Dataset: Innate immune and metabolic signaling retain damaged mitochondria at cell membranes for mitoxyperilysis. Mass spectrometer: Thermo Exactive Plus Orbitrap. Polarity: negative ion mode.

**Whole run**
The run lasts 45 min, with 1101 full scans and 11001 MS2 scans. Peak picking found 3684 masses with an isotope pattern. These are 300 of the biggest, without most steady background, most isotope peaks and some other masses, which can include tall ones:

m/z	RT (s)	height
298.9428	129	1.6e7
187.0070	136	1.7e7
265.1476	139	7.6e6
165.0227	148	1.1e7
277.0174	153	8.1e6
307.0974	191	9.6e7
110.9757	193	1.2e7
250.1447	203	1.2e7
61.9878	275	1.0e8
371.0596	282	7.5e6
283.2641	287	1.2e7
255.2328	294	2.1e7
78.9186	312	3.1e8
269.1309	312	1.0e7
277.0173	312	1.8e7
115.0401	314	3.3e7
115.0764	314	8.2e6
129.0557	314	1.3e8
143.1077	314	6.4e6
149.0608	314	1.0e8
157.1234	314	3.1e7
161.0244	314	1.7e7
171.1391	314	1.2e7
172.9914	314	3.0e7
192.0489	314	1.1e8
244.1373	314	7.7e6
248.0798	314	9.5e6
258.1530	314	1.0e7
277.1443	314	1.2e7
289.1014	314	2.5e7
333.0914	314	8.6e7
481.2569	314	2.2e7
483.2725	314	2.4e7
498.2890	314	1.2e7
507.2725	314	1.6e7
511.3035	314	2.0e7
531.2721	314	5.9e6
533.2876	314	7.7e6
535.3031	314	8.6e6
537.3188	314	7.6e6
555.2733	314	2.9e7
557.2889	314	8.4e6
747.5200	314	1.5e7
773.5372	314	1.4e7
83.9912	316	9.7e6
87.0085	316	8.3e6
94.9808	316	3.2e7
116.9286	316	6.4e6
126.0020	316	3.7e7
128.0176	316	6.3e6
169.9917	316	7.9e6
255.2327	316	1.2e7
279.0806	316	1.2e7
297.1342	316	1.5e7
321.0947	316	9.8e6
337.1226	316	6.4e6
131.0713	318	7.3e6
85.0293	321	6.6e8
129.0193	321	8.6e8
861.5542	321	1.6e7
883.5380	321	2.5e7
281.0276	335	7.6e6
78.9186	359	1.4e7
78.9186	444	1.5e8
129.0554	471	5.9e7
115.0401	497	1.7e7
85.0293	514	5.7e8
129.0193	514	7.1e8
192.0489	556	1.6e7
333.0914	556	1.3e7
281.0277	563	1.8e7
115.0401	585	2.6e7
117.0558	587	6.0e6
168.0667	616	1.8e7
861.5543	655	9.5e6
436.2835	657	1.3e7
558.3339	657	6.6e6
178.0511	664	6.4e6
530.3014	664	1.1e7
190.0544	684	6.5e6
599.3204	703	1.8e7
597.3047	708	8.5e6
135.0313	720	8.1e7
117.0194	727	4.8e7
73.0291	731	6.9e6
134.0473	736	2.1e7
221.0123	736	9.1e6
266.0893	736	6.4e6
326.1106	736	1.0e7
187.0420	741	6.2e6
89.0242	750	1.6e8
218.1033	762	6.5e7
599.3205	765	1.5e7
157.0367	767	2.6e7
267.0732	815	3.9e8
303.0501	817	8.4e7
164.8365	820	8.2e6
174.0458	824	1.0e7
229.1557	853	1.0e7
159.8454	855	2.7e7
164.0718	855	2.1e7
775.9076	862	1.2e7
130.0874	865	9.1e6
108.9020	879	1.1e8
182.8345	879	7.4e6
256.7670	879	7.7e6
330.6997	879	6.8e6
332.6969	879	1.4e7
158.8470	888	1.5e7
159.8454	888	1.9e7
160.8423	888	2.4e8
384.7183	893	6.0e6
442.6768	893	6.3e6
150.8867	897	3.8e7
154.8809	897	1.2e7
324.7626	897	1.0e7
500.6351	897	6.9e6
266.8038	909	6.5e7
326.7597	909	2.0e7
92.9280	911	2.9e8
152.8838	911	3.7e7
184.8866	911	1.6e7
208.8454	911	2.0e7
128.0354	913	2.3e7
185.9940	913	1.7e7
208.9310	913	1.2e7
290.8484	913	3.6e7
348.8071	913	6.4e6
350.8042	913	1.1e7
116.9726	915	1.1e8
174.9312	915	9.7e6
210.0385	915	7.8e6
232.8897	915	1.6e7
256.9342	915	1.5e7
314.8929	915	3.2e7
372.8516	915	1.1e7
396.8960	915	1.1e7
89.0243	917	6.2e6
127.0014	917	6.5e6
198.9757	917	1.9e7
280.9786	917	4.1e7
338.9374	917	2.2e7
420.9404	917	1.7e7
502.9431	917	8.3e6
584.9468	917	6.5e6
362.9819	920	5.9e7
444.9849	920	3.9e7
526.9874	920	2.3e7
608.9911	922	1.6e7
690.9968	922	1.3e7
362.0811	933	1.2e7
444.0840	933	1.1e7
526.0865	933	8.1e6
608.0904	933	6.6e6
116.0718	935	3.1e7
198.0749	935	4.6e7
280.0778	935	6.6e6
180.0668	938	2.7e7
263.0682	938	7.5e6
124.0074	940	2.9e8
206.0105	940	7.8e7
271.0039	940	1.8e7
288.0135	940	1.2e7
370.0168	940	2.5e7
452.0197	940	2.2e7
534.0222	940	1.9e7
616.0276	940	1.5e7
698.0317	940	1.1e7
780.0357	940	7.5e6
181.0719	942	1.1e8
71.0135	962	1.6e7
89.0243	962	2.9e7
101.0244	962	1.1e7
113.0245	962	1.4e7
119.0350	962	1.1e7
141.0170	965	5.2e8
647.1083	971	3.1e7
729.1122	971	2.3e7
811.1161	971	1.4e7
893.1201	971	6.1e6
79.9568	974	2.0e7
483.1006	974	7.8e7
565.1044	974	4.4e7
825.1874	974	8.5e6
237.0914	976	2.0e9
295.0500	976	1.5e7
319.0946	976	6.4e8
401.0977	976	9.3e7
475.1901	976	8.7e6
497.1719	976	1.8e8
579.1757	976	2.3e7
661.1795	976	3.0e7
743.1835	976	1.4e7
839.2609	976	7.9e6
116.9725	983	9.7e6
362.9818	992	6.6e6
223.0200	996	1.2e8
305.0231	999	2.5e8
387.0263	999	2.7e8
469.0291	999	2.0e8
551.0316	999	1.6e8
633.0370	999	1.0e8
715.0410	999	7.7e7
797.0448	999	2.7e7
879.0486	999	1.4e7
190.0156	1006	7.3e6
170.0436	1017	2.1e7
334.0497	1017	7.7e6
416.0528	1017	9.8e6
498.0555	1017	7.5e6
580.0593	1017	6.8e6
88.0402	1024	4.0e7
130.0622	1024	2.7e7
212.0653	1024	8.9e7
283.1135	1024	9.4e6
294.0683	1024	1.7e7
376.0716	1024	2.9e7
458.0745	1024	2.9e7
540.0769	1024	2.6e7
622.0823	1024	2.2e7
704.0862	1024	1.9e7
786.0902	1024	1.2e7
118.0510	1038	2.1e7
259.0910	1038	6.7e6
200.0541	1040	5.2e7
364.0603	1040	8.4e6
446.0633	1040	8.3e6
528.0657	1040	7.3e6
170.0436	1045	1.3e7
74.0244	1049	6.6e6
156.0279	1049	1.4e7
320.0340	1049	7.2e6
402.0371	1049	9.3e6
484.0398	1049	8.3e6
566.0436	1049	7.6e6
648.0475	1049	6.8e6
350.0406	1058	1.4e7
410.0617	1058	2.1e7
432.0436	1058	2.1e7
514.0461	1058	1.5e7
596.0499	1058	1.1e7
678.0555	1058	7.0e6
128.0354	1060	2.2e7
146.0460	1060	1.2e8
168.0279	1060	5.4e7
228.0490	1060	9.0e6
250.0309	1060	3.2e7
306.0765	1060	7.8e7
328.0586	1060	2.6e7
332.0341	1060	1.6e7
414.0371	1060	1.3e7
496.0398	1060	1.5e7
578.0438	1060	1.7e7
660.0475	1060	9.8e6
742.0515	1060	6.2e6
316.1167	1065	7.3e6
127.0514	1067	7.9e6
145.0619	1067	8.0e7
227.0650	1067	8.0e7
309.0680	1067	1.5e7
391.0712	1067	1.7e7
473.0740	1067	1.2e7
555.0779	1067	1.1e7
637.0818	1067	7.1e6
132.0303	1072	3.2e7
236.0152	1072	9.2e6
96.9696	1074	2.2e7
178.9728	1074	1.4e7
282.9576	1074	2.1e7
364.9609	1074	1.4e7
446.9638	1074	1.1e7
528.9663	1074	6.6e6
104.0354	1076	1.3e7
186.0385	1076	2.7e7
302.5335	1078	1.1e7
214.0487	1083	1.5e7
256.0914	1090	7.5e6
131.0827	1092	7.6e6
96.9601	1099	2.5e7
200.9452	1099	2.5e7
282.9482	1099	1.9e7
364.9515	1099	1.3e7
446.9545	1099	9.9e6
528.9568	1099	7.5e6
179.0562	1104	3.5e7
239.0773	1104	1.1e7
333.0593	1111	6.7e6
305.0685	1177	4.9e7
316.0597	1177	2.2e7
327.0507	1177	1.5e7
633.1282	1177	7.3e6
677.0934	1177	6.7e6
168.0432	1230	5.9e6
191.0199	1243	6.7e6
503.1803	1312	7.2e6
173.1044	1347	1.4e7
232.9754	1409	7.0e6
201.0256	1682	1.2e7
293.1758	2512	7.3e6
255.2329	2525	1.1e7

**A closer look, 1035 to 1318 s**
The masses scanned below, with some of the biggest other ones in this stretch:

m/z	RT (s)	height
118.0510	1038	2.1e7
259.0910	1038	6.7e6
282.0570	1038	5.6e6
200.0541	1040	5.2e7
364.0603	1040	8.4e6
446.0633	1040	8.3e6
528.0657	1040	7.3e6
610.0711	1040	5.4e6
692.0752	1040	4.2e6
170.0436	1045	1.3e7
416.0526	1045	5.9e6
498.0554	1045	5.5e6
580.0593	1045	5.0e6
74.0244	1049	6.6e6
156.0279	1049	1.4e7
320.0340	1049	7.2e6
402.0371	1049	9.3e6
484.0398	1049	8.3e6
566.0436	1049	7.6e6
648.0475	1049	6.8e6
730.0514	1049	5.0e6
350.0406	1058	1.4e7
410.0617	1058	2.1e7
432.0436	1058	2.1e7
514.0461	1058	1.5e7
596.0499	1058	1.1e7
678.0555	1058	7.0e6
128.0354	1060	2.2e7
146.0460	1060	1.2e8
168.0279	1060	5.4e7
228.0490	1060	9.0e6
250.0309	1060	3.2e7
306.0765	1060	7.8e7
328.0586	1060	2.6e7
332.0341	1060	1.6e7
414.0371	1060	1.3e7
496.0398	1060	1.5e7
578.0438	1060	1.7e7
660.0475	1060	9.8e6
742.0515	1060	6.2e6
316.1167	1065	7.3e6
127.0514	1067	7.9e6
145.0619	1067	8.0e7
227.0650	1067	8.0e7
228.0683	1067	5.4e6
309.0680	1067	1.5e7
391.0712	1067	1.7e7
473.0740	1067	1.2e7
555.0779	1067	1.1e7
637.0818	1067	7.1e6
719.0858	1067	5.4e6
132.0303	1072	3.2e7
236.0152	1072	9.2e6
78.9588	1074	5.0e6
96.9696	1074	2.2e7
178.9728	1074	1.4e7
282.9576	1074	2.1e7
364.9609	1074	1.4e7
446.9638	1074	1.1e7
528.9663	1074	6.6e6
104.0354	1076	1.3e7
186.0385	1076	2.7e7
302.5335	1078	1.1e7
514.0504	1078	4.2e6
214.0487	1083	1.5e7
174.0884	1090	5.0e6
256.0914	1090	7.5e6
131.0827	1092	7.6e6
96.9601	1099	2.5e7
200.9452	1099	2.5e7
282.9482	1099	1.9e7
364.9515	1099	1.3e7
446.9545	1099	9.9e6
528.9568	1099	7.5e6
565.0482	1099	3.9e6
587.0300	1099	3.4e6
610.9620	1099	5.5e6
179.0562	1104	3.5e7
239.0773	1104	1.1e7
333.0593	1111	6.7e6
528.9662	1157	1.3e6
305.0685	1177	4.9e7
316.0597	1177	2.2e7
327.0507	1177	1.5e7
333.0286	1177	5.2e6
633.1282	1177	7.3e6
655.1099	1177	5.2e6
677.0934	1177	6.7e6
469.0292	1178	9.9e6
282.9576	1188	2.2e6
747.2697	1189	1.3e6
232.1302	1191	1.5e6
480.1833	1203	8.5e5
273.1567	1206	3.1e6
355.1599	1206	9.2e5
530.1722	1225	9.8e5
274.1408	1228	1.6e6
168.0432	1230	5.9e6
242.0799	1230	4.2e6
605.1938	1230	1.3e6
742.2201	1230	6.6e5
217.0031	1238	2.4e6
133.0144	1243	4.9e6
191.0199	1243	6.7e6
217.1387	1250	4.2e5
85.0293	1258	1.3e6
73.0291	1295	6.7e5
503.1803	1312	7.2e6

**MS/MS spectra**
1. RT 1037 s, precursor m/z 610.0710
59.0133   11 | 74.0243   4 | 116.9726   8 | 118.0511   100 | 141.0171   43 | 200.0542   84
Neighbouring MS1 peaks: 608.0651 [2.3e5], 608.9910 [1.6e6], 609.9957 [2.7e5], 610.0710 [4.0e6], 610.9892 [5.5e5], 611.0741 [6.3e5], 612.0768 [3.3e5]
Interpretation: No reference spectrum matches. No formula scored well. By mass alone: 118.0511 C4H8NO3-, 59.0133 C2H3O2-.

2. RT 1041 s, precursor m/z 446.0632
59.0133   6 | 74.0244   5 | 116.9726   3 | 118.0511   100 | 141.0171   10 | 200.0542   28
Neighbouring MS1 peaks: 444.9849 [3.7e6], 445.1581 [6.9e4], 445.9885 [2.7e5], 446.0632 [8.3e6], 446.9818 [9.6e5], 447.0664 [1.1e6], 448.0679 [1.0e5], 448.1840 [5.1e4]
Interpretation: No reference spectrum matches. No formula scored well. By mass alone: 118.0511 C4H8NO3-, 59.0133 C2H3O2-.

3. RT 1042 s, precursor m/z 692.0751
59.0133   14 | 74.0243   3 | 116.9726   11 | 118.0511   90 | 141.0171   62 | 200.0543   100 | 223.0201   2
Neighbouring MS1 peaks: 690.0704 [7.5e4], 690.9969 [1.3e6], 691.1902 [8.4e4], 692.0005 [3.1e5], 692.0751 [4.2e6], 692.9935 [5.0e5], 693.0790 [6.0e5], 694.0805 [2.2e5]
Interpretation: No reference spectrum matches. No formula scored well. By mass alone: 118.0511 C4H8NO3-, 59.0133 C2H3O2-.

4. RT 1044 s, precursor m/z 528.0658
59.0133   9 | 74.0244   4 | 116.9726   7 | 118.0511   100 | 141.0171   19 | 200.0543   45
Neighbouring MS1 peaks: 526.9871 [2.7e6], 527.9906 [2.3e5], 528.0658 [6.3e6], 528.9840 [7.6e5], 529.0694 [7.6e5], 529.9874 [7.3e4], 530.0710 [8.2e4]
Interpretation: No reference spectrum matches. No formula scored well. By mass alone: 118.0511 C4H8NO3-, 59.0133 C2H3O2-.

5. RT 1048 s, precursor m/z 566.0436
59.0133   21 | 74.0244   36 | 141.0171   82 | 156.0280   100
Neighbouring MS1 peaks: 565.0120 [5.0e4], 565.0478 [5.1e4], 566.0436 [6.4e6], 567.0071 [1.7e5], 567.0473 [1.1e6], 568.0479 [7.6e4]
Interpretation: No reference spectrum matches. No formula scored well. By mass alone: 74.0244 C2H4NO2-, 59.0133 C2H3O2-.

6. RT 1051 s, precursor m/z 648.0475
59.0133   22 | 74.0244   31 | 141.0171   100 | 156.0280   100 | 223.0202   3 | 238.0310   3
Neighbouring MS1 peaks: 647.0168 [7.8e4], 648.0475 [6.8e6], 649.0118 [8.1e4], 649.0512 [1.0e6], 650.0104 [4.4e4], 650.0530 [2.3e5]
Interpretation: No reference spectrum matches. No formula scored well. By mass alone: 74.0244 C2H4NO2-, 59.0133 C2H3O2-.

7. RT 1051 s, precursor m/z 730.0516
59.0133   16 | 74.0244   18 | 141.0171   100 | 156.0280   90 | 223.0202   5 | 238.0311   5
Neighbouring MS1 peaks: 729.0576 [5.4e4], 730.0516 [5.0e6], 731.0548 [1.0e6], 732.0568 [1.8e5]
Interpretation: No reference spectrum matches. No formula scored well. By mass alone: 74.0244 C2H4NO2-, 59.0133 C2H3O2-.

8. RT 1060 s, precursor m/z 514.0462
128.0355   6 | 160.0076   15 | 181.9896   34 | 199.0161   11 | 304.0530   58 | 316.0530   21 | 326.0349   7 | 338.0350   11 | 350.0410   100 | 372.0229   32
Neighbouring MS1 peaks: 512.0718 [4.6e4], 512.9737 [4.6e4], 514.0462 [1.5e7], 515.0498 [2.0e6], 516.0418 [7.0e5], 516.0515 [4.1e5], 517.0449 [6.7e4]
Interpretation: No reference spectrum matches. No formula scored well. By mass alone: 128.0355 C5H6NO3-.

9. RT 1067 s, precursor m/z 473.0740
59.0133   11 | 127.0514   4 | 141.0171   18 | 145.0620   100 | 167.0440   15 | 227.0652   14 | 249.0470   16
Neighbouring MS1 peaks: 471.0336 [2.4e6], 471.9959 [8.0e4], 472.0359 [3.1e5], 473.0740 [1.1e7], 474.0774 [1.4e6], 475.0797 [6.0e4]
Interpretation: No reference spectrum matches. No formula scored well. By mass alone: 145.0620 C5H9N2O3-, 59.0133 C2H3O2-.

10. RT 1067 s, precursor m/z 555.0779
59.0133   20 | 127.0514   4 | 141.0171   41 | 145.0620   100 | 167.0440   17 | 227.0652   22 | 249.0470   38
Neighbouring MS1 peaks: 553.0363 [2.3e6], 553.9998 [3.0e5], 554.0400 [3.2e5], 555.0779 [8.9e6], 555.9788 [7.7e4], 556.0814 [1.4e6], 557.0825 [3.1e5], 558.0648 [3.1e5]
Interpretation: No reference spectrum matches. No formula scored well. By mass alone: 145.0620 C5H9N2O3-, 59.0133 C2H3O2-.

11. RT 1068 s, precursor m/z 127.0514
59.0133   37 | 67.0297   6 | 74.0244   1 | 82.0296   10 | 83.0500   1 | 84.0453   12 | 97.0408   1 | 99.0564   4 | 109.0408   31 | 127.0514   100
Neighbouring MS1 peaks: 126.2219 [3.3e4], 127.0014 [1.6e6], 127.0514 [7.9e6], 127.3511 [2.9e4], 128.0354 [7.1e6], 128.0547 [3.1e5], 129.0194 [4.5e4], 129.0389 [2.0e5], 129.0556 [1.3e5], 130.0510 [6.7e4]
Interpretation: The ion is C5H7N2O2-.
Annotated peaks: 127.0514 precursor; 109.0408 C5H5N2O-; 99.0564 C4H7N2O-; 84.0453 C4H6NO-; 82.0296 C4H4NO-; 67.0297 C3H3N2-; 59.0133 C2H3O2-

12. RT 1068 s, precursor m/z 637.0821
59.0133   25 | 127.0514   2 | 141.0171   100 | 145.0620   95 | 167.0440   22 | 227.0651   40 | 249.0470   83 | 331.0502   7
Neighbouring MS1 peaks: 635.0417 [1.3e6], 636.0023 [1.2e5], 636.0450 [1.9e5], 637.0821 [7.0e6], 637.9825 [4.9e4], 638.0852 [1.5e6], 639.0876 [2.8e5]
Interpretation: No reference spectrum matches. No formula scored well. By mass alone: 145.0620 C5H9N2O3-, 59.0133 C2H3O2-.

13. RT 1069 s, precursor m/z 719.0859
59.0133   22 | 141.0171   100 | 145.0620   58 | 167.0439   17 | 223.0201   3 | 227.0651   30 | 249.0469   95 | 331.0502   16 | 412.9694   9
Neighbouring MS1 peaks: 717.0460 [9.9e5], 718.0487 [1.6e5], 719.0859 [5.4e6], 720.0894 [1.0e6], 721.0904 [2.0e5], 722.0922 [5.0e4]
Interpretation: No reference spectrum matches. No formula scored well. By mass alone: 145.0620 C5H9N2O3-, 59.0133 C2H3O2-.

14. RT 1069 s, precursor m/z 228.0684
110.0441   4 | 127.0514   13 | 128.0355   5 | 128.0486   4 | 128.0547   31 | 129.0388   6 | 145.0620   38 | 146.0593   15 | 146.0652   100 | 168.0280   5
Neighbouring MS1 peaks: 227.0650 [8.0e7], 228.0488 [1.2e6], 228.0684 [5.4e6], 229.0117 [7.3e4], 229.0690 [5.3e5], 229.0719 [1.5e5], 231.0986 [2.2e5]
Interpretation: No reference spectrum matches. No formula scored well.

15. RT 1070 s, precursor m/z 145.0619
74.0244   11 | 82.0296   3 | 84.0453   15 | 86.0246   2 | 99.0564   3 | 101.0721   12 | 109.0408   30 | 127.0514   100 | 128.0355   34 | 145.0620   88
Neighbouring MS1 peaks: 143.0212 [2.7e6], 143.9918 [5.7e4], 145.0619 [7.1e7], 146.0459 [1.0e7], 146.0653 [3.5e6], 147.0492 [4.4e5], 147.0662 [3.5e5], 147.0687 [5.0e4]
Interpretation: Neutral formula C5H10N2O3 ([M-H]-); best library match Glutamine, SMILES NC(=O)CCC(N)C(=O)O. Ambiguous: Ala-gly (CC(N)C(=O)NCC(=O)O) fits too. Belongs to Carboxylic acids and derivatives.
Annotated peaks: 145.0620 precursor; 128.0355 C5H6NO3-; 127.0514 C5H7N2O2-; 109.0408 C5H5N2O-; 101.0721 C4H9N2O-; 84.0453 C4H6NO-; 74.0244 C2H4NO2-

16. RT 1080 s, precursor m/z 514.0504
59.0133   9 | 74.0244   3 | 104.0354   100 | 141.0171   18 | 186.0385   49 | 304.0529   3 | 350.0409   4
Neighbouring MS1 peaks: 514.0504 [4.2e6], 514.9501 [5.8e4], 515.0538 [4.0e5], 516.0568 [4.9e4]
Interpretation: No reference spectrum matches. No formula scored well. By mass alone: 104.0354 C3H6NO3-, 59.0133 C2H3O2-.

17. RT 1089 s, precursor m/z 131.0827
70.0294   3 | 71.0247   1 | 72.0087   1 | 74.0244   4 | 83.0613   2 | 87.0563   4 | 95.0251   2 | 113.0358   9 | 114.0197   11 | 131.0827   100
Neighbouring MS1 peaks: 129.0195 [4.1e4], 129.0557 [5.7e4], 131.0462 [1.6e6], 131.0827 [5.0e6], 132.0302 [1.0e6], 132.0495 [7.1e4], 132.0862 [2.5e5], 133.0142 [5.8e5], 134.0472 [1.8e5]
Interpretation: The ion is C5H11N2O2-.

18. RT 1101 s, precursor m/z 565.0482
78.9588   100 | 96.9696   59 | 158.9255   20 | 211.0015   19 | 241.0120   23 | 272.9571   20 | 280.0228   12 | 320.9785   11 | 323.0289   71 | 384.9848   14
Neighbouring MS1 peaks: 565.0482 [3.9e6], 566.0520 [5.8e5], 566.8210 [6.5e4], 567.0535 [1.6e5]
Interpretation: C15H24N2O17P2, seen as [M-H]-. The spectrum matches Uridine diphosphate glucose, OC1C(O)C(COP(=O)(O)OP(=O)(O)OC2OC(CO)C(O)C(O)C2O)OC1n1ccc(O)nc1=O (MSI level 2). No standard was run, so an isomer is possible. (Pyrimidine nucleotides).
Annotated peaks: 384.9848 C9H11N2O11P2-; 323.0289 C9H12N2O9P-; 320.9785 C6H11O11P2-; 280.0228 C8H11NO8P-; 272.9571 C5H7O9P2-; 241.0120 C6H10O8P-; 211.0015 C5H8O7P-; 96.9696 H2O4P-; 78.9588 O3P-

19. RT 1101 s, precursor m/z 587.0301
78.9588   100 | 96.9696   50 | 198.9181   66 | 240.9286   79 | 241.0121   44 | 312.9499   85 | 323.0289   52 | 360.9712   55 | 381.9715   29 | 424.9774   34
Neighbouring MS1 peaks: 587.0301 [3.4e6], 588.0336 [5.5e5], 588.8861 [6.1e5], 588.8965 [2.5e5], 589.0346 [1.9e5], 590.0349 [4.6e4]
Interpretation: Comes out with scan 18, and the two masses fit one molecule, C15H24N2O17P2, as [M-H]- there and [M+Na-2H]- here. Likely Uridine diphosphate glucose, O=c1nc(O)ccn1C1OC(COP(=O)(O)OP(=O)(O)OC2OC(CO)C(O)C(O)C2O)C(O)C1O or a close isomer (C15H24N2O17P2, [M+Na-2H]-). Likely class: Pyrimidine nucleotides. Another ion of the same compound would help confirm this.
Annotated peaks: 424.9774 C9H12N2NaO12P2-; 381.9715 C8H11NNaO11P2-; 240.9286 C2H4NaO8P2-; 96.9696 H2O4P-; 78.9588 O3P-

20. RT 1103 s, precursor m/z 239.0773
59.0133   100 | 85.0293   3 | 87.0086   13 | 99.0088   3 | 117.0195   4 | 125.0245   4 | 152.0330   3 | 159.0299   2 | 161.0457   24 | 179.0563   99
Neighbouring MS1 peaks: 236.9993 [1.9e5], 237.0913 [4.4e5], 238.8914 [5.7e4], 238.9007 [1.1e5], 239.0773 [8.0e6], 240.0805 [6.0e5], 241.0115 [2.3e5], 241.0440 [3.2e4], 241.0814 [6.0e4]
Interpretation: The ion is C8H15O8-. Likely class: Organooxygen compounds.
Annotated peaks: 179.0563 C6H11O6-; 161.0457 C6H9O5-; 117.0195 C4H5O4-; 87.0086 C3H3O3-; 59.0133 C2H3O2-

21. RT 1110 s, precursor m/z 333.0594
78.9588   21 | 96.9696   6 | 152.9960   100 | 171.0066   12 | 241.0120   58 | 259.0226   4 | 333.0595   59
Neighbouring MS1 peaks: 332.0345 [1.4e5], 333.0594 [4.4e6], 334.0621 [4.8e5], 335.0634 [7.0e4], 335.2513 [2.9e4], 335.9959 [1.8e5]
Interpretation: Ion C9H18O11P-, likely [M-H]- of C9H19O11P; structure open. Likely class: Glycerophospholipids.
Possible structures for C9H19O11P [M-H]- (probability): Glycerylphosphoinositol, O=P(O)(OCC(O)CO)OC1C(O)C(O)C(O)C(O)C1O (0.49); O=P(O)(OCC(O)CO)OC1OC(CO)C(O)C(O)C1O (0.07); O=P(O)(OC(CO)CO)OC1C(O)C(O)C(O)C(O)C1O (in silico) (0.03); something else (0.41)
Annotated peaks: 333.0595 precursor; 241.0120 C6H10O8P-; 171.0066 C3H8O6P-; 152.9960 C3H6O5P-; 96.9696 H2O4P-; 78.9588 O3P-

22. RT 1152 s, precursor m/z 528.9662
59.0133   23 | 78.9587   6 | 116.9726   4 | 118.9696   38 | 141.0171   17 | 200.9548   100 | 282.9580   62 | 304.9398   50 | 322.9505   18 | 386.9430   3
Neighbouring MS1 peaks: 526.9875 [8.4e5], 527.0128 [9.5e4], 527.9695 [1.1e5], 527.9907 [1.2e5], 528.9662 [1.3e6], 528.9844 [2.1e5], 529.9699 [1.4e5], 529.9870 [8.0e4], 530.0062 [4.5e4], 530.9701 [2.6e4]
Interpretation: Reads as inorganic or metal-containing ion.

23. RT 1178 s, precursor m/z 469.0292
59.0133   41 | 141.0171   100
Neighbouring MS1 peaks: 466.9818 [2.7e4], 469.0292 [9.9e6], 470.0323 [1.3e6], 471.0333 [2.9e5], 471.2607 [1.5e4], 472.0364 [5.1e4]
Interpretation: Reads as salt cluster ion (C12H18O12Na5-).

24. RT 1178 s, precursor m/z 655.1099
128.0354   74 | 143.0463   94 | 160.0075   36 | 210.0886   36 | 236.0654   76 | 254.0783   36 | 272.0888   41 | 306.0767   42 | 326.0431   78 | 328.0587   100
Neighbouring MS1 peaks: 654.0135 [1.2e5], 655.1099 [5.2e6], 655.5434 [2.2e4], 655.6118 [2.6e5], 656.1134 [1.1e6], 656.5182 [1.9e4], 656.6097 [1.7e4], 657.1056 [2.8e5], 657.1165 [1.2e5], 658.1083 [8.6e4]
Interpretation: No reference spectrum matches. No formula scored well. By mass alone: 143.0463 C5H7N2O3-, 128.0354 C5H6NO3-.

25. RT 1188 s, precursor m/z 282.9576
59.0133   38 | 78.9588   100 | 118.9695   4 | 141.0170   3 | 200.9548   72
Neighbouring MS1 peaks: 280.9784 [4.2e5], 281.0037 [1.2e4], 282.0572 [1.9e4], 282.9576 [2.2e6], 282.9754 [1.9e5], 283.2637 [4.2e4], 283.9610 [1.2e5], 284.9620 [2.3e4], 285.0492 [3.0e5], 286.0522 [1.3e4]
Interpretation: Reads as inorganic or metal-containing ion.

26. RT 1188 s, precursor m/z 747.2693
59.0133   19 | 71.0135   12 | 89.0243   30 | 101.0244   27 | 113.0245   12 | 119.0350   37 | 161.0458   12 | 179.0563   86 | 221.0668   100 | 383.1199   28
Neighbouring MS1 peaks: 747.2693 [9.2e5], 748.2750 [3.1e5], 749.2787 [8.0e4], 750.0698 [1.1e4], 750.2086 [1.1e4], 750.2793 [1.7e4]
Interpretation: Best ion formula, uncertain: C28H47N2O21-.
Possible structures for C28H48N2O21 [M-H]- (probability): Glycan Man2a, CC(=O)NC1C(O)OC(CO)C(OC2OC(CO)C(OC3OC(COC4OC(CO)C(O)C(O)C4O)C(O)C(O)C3O)C(O)C2NC(C)=O)C1O (0.13); CC(=O)NC1C(O)OC(COC2OC(CO)C(OC3OC(COC4OC(CO)C(O)C(O)C4O)C(O)C(O)C3O)C(O)C2NC(C)=O)C(O)C1O (in silico) (0.06); CC(=O)NC1C(O)OC(CO)C(OC2OC(CO)C(OC3OC(CO)C(OC4OC(CO)C(O)C(O)C4O)C(O)C3O)C(O)C2NC(C)=O)C1O (0.05); something else (0.76)
Annotated peaks: 221.0668 C8H13O7-; 179.0563 C6H11O6-; 161.0458 C6H9O5-; 119.0350 C4H7O4-; 113.0245 C5H5O3-; 101.0244 C4H5O3-; 89.0243 C3H5O3-; 71.0135 C3H3O2-; 59.0133 C2H3O2-

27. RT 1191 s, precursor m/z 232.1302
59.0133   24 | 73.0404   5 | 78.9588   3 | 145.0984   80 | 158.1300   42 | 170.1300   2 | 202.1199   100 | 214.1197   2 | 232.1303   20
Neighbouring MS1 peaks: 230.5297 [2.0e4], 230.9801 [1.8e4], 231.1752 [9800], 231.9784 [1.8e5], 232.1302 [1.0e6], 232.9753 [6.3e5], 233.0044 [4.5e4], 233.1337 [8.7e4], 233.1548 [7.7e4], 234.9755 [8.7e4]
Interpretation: [M-H]- of C9H19N3O4; a weak lead is Seryl-lysine, NCCCCC(NC(=O)C(N)CO)C(=O)O or something close to it. Likely class: Carboxylic acids and derivatives.
Annotated peaks: 232.1303 precursor; 202.1199 C8H16N3O3-; 158.1300 C7H16N3O-; 145.0984 C6H13N2O2-; 73.0404 C2H5N2O-; 59.0133 C2H3O2-

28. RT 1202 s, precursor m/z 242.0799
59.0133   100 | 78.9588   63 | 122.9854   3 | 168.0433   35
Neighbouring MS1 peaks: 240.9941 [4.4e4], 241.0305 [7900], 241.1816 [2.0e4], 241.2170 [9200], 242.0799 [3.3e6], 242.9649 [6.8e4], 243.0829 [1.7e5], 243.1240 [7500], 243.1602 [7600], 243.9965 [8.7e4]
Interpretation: The ion is C7H17NO6P-.
Annotated peaks: 168.0433 C4H11NO4P-; 78.9588 O3P-; 59.0133 C2H3O2-

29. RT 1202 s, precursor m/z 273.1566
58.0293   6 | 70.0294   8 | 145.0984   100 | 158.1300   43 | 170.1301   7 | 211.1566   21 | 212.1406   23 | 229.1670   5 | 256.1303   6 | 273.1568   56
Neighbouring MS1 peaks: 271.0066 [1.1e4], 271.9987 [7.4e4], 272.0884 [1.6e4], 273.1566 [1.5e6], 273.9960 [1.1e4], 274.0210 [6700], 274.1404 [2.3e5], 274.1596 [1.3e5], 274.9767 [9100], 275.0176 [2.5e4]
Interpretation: The ion is C11H21N4O4-. Likely class: Carboxylic acids and derivatives.
Annotated peaks: 273.1568 precursor; 256.1303 C11H18N3O4-; 229.1670 C10H21N4O2-; 212.1406 C10H18N3O2-; 211.1566 C10H19N4O-; 170.1301 C8H16N3O-; 158.1300 C7H16N3O-; 145.0984 C6H13N2O2-; 70.0294 C3H4NO-; 58.0293 C2H4NO-

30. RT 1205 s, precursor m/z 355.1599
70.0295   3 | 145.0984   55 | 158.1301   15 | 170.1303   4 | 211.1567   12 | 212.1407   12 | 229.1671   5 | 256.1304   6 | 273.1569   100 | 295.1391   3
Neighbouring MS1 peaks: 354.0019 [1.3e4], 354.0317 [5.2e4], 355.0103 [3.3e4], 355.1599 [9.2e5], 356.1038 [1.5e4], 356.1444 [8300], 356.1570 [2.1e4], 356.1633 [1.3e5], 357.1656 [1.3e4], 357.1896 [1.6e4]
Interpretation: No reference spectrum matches. No formula scored well. By mass alone: 158.1301 C7H16N3O-, 145.0984 C6H13N2O2-.

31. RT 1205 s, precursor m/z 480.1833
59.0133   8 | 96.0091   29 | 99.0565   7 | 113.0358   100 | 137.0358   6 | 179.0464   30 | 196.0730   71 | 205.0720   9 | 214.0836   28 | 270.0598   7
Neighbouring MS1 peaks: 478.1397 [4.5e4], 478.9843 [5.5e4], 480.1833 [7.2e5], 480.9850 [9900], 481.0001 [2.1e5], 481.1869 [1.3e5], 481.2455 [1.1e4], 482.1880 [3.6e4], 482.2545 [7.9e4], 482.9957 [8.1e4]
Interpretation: [M-H]- of C18H31N3O12; a weak lead is CC(=O)NC1C(NC(=O)CC(N)C(=O)O)OC(COC2OC(C)C(O)C(O)C2O)C(O)C1O or something close to it. Likely class: Fatty Acyls.
Annotated peaks: 214.0836 C8H12N3O4-; 205.0720 C8H13O6-; 196.0730 C8H10N3O3-; 179.0464 C8H7N2O3-; 137.0358 C6H5N2O2-; 113.0358 C4H5N2O2-; 99.0565 C4H7N2O-; 96.0091 C4H2NO2-; 59.0133 C2H3O2-

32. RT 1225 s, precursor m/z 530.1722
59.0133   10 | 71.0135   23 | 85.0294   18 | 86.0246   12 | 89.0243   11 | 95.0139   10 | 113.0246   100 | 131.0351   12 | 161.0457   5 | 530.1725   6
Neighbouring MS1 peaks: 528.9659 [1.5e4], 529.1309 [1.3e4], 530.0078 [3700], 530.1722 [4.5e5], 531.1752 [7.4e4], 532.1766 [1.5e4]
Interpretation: Level 4: C19H32NO16-.
Annotated peaks: 530.1725 precursor; 161.0457 C6H9O5-; 131.0351 C5H7O4-; 113.0246 C5H5O3-; 95.0139 C5H3O2-; 89.0243 C3H5O3-; 86.0246 C3H4NO2-; 85.0294 C4H5O2-; 71.0135 C3H3O2-; 59.0133 C2H3O2-

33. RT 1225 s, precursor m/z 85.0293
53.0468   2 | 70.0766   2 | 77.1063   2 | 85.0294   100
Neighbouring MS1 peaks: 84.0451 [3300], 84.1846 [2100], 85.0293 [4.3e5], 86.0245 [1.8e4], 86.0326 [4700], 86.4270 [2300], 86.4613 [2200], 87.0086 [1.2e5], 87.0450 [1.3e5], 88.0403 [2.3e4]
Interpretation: Best ion formula, uncertain: C4H5O2-. May be an in-source fragment.

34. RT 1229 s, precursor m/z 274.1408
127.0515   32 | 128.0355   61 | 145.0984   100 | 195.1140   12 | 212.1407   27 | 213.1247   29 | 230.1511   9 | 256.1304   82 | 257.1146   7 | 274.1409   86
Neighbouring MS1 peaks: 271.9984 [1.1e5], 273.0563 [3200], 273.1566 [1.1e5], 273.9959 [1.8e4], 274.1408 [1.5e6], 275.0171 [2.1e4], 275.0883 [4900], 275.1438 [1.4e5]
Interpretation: The ion is C11H20N3O5-. Likely class: Carboxylic acids and derivatives.
Annotated peaks: 274.1409 precursor; 257.1146 C11H17N2O5-; 256.1304 C11H18N3O4-; 230.1511 C10H20N3O3-; 213.1247 C10H17N2O3-; 212.1407 C10H18N3O2-; 195.1140 C10H15N2O2-; 145.0984 C6H13N2O2-; 128.0355 C5H6NO3-; 127.0515 C5H7N2O2-

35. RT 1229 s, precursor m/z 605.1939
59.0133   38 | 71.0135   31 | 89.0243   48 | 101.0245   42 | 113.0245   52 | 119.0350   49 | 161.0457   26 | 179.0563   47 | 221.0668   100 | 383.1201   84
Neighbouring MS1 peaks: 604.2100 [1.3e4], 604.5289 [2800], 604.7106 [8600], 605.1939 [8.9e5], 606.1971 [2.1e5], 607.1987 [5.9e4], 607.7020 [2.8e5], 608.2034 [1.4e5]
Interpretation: The ion is C22H37O19-. Likely class: Organooxygen compounds.
Annotated peaks: 383.1201 C14H23O12-; 221.0668 C8H13O7-; 179.0563 C6H11O6-; 161.0457 C6H9O5-; 119.0350 C4H7O4-; 113.0245 C5H5O3-; 101.0245 C4H5O3-; 89.0243 C3H5O3-; 71.0135 C3H3O2-; 59.0133 C2H3O2-

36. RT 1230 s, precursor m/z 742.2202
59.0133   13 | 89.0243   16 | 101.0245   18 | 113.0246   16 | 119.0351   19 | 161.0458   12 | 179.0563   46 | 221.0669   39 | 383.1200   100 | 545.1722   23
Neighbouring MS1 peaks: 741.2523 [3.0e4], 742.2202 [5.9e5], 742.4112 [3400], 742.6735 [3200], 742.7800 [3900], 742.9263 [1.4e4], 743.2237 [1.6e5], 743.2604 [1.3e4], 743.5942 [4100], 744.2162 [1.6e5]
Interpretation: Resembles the [M+Cl]- spectrum of Gal.beta.1-4GlcNAc (CC(=O)NC1C(O)OC(CO)C(OC2OC(CO)C(O)C(O)C2O)C1O, m/z 418.1122); the precursor differs by +C12H20O10. Ion C26H45ClNO21-, neutral C26H45NO21. Reads as two hexoses added. The formula is firmer than the structure.
Annotated peaks: 545.1722 C20H33O17-; 221.0669 C8H13O7-; 179.0563 C6H11O6-; 161.0458 C6H9O5-; 119.0351 C4H7O4-; 113.0246 C5H5O3-; 101.0245 C4H5O3-; 89.0243 C3H5O3-; 59.0133 C2H3O2-

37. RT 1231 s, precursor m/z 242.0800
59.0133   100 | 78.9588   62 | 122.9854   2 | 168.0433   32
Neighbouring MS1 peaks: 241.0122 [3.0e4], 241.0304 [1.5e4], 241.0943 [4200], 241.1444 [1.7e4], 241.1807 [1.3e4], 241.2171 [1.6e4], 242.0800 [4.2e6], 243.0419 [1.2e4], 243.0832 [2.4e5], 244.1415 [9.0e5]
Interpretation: The ion is C7H17NO6P-.
Annotated peaks: 168.0433 C4H11NO4P-; 78.9588 O3P-; 59.0133 C2H3O2-

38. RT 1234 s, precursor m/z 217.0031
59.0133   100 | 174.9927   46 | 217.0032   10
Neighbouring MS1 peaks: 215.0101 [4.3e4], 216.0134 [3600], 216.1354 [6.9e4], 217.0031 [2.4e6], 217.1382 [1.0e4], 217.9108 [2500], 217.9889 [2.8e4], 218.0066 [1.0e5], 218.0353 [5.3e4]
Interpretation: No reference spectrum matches. Ranked ion formulas (unconfirmed): C4H11O6P2- 0.50. Neutral losses: C2H2O to 174.9927. By mass alone: 59.0133 C2H3O2-.

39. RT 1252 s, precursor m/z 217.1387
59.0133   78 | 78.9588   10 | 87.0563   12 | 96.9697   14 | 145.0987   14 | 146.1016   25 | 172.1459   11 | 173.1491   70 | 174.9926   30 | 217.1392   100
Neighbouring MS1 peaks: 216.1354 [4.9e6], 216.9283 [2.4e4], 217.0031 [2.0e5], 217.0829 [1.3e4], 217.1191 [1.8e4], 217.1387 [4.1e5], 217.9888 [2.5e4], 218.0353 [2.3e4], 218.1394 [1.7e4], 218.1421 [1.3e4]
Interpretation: The ion is C9H18N3O3-. What was isolated is the M+1 isotope of that ion.

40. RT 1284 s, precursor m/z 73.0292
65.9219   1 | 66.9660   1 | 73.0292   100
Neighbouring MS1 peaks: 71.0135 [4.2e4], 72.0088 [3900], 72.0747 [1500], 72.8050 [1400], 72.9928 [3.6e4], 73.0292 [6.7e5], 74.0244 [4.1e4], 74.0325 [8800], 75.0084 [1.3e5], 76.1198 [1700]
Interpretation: The ion is C3H5O2-. May be an in-source fragment.

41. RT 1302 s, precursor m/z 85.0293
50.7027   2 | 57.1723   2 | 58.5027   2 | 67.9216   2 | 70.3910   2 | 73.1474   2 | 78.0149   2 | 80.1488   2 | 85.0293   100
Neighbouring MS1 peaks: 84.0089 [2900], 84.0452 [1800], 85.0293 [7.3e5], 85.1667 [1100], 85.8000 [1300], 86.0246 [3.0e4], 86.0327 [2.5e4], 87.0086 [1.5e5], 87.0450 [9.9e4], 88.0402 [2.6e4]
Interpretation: The ion is C4H5O2-. May be an in-source fragment.

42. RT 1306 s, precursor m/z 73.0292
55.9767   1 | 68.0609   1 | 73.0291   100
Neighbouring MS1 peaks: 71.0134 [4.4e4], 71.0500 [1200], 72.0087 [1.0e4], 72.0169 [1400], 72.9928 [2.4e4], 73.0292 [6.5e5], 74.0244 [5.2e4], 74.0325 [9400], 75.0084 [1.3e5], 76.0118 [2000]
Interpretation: The ion is C3H5O2-. May be an in-source fragment.

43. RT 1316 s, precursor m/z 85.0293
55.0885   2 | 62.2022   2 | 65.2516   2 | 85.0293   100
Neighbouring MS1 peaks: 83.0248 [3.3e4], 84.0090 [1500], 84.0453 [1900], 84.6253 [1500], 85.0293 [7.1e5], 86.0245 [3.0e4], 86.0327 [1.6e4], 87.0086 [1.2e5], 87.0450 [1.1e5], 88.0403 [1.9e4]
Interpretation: The ion is C4H5O2-. May be an in-source fragment.

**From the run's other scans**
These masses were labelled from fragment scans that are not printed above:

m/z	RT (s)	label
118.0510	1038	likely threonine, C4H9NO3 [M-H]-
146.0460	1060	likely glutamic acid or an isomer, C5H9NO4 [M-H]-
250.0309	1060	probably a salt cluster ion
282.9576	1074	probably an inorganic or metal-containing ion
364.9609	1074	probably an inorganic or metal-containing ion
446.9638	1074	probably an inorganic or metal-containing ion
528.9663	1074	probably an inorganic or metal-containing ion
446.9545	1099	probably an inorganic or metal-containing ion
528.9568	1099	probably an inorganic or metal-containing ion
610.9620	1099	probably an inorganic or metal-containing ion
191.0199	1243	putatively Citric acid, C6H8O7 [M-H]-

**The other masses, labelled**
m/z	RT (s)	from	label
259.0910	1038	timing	probably [2M+Na-2H]- of the molecule that gives 118.0510 (likely threonine)
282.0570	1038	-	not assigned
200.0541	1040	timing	probably [M-H+CH3COONa]- of the molecule that gives 118.0510 (likely threonine)
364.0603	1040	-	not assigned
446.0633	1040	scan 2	not assigned
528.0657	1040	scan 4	not assigned
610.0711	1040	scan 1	not assigned
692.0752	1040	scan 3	not assigned
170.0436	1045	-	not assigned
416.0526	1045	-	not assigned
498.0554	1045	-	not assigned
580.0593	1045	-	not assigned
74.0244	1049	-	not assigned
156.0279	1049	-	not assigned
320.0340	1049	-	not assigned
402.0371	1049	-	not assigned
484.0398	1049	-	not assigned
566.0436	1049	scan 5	not assigned
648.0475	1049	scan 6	not assigned
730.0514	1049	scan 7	not assigned
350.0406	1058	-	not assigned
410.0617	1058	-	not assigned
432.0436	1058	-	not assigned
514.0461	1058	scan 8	not assigned
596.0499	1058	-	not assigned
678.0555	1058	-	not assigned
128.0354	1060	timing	probably [M-H-H2O]- of the molecule that gives 146.0460 (likely glutamic acid or an isomer)
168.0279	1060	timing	probably [M+Na-2H]- of the molecule that gives 146.0460 (likely glutamic acid or an isomer)
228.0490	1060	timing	probably [M-H+CH3COONa]- of the molecule that gives 146.0460 (likely glutamic acid or an isomer)
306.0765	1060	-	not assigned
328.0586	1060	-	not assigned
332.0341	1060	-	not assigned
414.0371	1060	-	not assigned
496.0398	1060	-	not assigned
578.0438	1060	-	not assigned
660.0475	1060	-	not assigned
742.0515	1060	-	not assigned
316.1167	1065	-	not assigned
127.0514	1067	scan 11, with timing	probably [M-H-H2O]- of the molecule that gives 145.0619 (putatively Glutamine or an isomer)
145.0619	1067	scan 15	putatively Glutamine or an isomer, C5H10N2O3 [M-H]-
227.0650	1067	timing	probably [M-H+CH3COONa]- of the molecule that gives 145.0619 (putatively Glutamine or an isomer)
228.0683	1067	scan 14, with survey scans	probably an isotope peak of 227.0650
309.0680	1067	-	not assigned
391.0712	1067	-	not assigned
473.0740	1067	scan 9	not assigned
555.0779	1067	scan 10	not assigned
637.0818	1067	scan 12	not assigned
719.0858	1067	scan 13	not assigned
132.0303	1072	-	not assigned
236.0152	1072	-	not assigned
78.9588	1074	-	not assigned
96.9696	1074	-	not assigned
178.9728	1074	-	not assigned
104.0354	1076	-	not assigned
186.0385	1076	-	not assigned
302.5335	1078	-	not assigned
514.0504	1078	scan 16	not assigned
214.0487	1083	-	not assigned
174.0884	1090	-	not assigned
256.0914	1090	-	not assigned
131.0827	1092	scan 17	probably C5H11N2O2-
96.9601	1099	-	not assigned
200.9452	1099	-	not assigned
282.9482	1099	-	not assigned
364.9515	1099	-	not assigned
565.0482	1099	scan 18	putatively Uridine diphosphate glucose or an isomer, C15H24N2O17P2 [M-H]-
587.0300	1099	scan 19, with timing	probably [M+Na-2H]- of the molecule that gives 565.0482 (putatively Uridine diphosphate glucose or an isomer)
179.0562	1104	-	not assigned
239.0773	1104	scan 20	C8H15O8-
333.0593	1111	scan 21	probably C9H19O11P [M-H]-
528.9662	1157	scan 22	probably an inorganic or metal-containing ion
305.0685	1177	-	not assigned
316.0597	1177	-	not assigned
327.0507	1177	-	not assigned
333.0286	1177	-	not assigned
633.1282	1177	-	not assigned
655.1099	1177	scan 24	not assigned
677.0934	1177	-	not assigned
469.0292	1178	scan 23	probably a salt cluster ion
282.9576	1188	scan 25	probably an inorganic or metal-containing ion
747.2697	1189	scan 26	tentatively C28H47N2O21-
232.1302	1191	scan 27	tentatively Seryl-lysine or an isomer, C9H19N3O4 [M-H]-
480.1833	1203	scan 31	tentatively CC(=O)NC1C(NC(=O)CC(N)C(=O)O)OC(COC2OC(C)C(O)C(O)C2O)C(O)C1O or an isomer, C18H31N3O12 [M-H]-
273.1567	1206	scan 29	C11H21N4O4-
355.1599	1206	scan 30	not assigned
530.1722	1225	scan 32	C19H32NO16-
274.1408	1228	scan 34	C11H20N3O5-
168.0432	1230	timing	probably an in-source fragment of the molecule that gives 242.0799 (C7H17NO6P-)
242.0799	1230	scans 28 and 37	C7H17NO6P-
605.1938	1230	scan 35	C22H37O19-
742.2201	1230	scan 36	probably C26H45NO21 [M+Cl]-
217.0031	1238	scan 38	not assigned
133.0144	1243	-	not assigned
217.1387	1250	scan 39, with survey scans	probably an isotope peak of 216.1354
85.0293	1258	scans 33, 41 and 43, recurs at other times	tentatively C4H5O2- (perhaps background, or a peak's tail)
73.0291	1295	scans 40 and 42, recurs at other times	probably C3H5O2- (perhaps background, or a peak's tail)
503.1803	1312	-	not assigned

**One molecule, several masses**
- At 1038 s, 3 masses probably come from one molecule, likely threonine (C4H9NO3): 118.0510 [M-H]-, 200.0541 [M-H+CH3COONa]- and 259.0910 [2M+Na-2H]-.
- At 1060 s, 4 masses probably come from one molecule, likely glutamic acid or an isomer (C5H9NO4): 146.0460 [M-H]-, 168.0279 [M+Na-2H]-, 228.0490 [M-H+CH3COONa]- and 128.0354 [M-H-H2O]-.
- At 1067 s, 3 masses probably come from one molecule, putatively Glutamine or an isomer (C5H10N2O3): 145.0619 [M-H]-, 227.0650 [M-H+CH3COONa]- and 127.0514 [M-H-H2O]-.
- At 1099 s, 2 masses probably come from one molecule, putatively Uridine diphosphate glucose or an isomer (C15H24N2O17P2): 565.0482 [M-H]- and 587.0300 [M+Na-2H]-.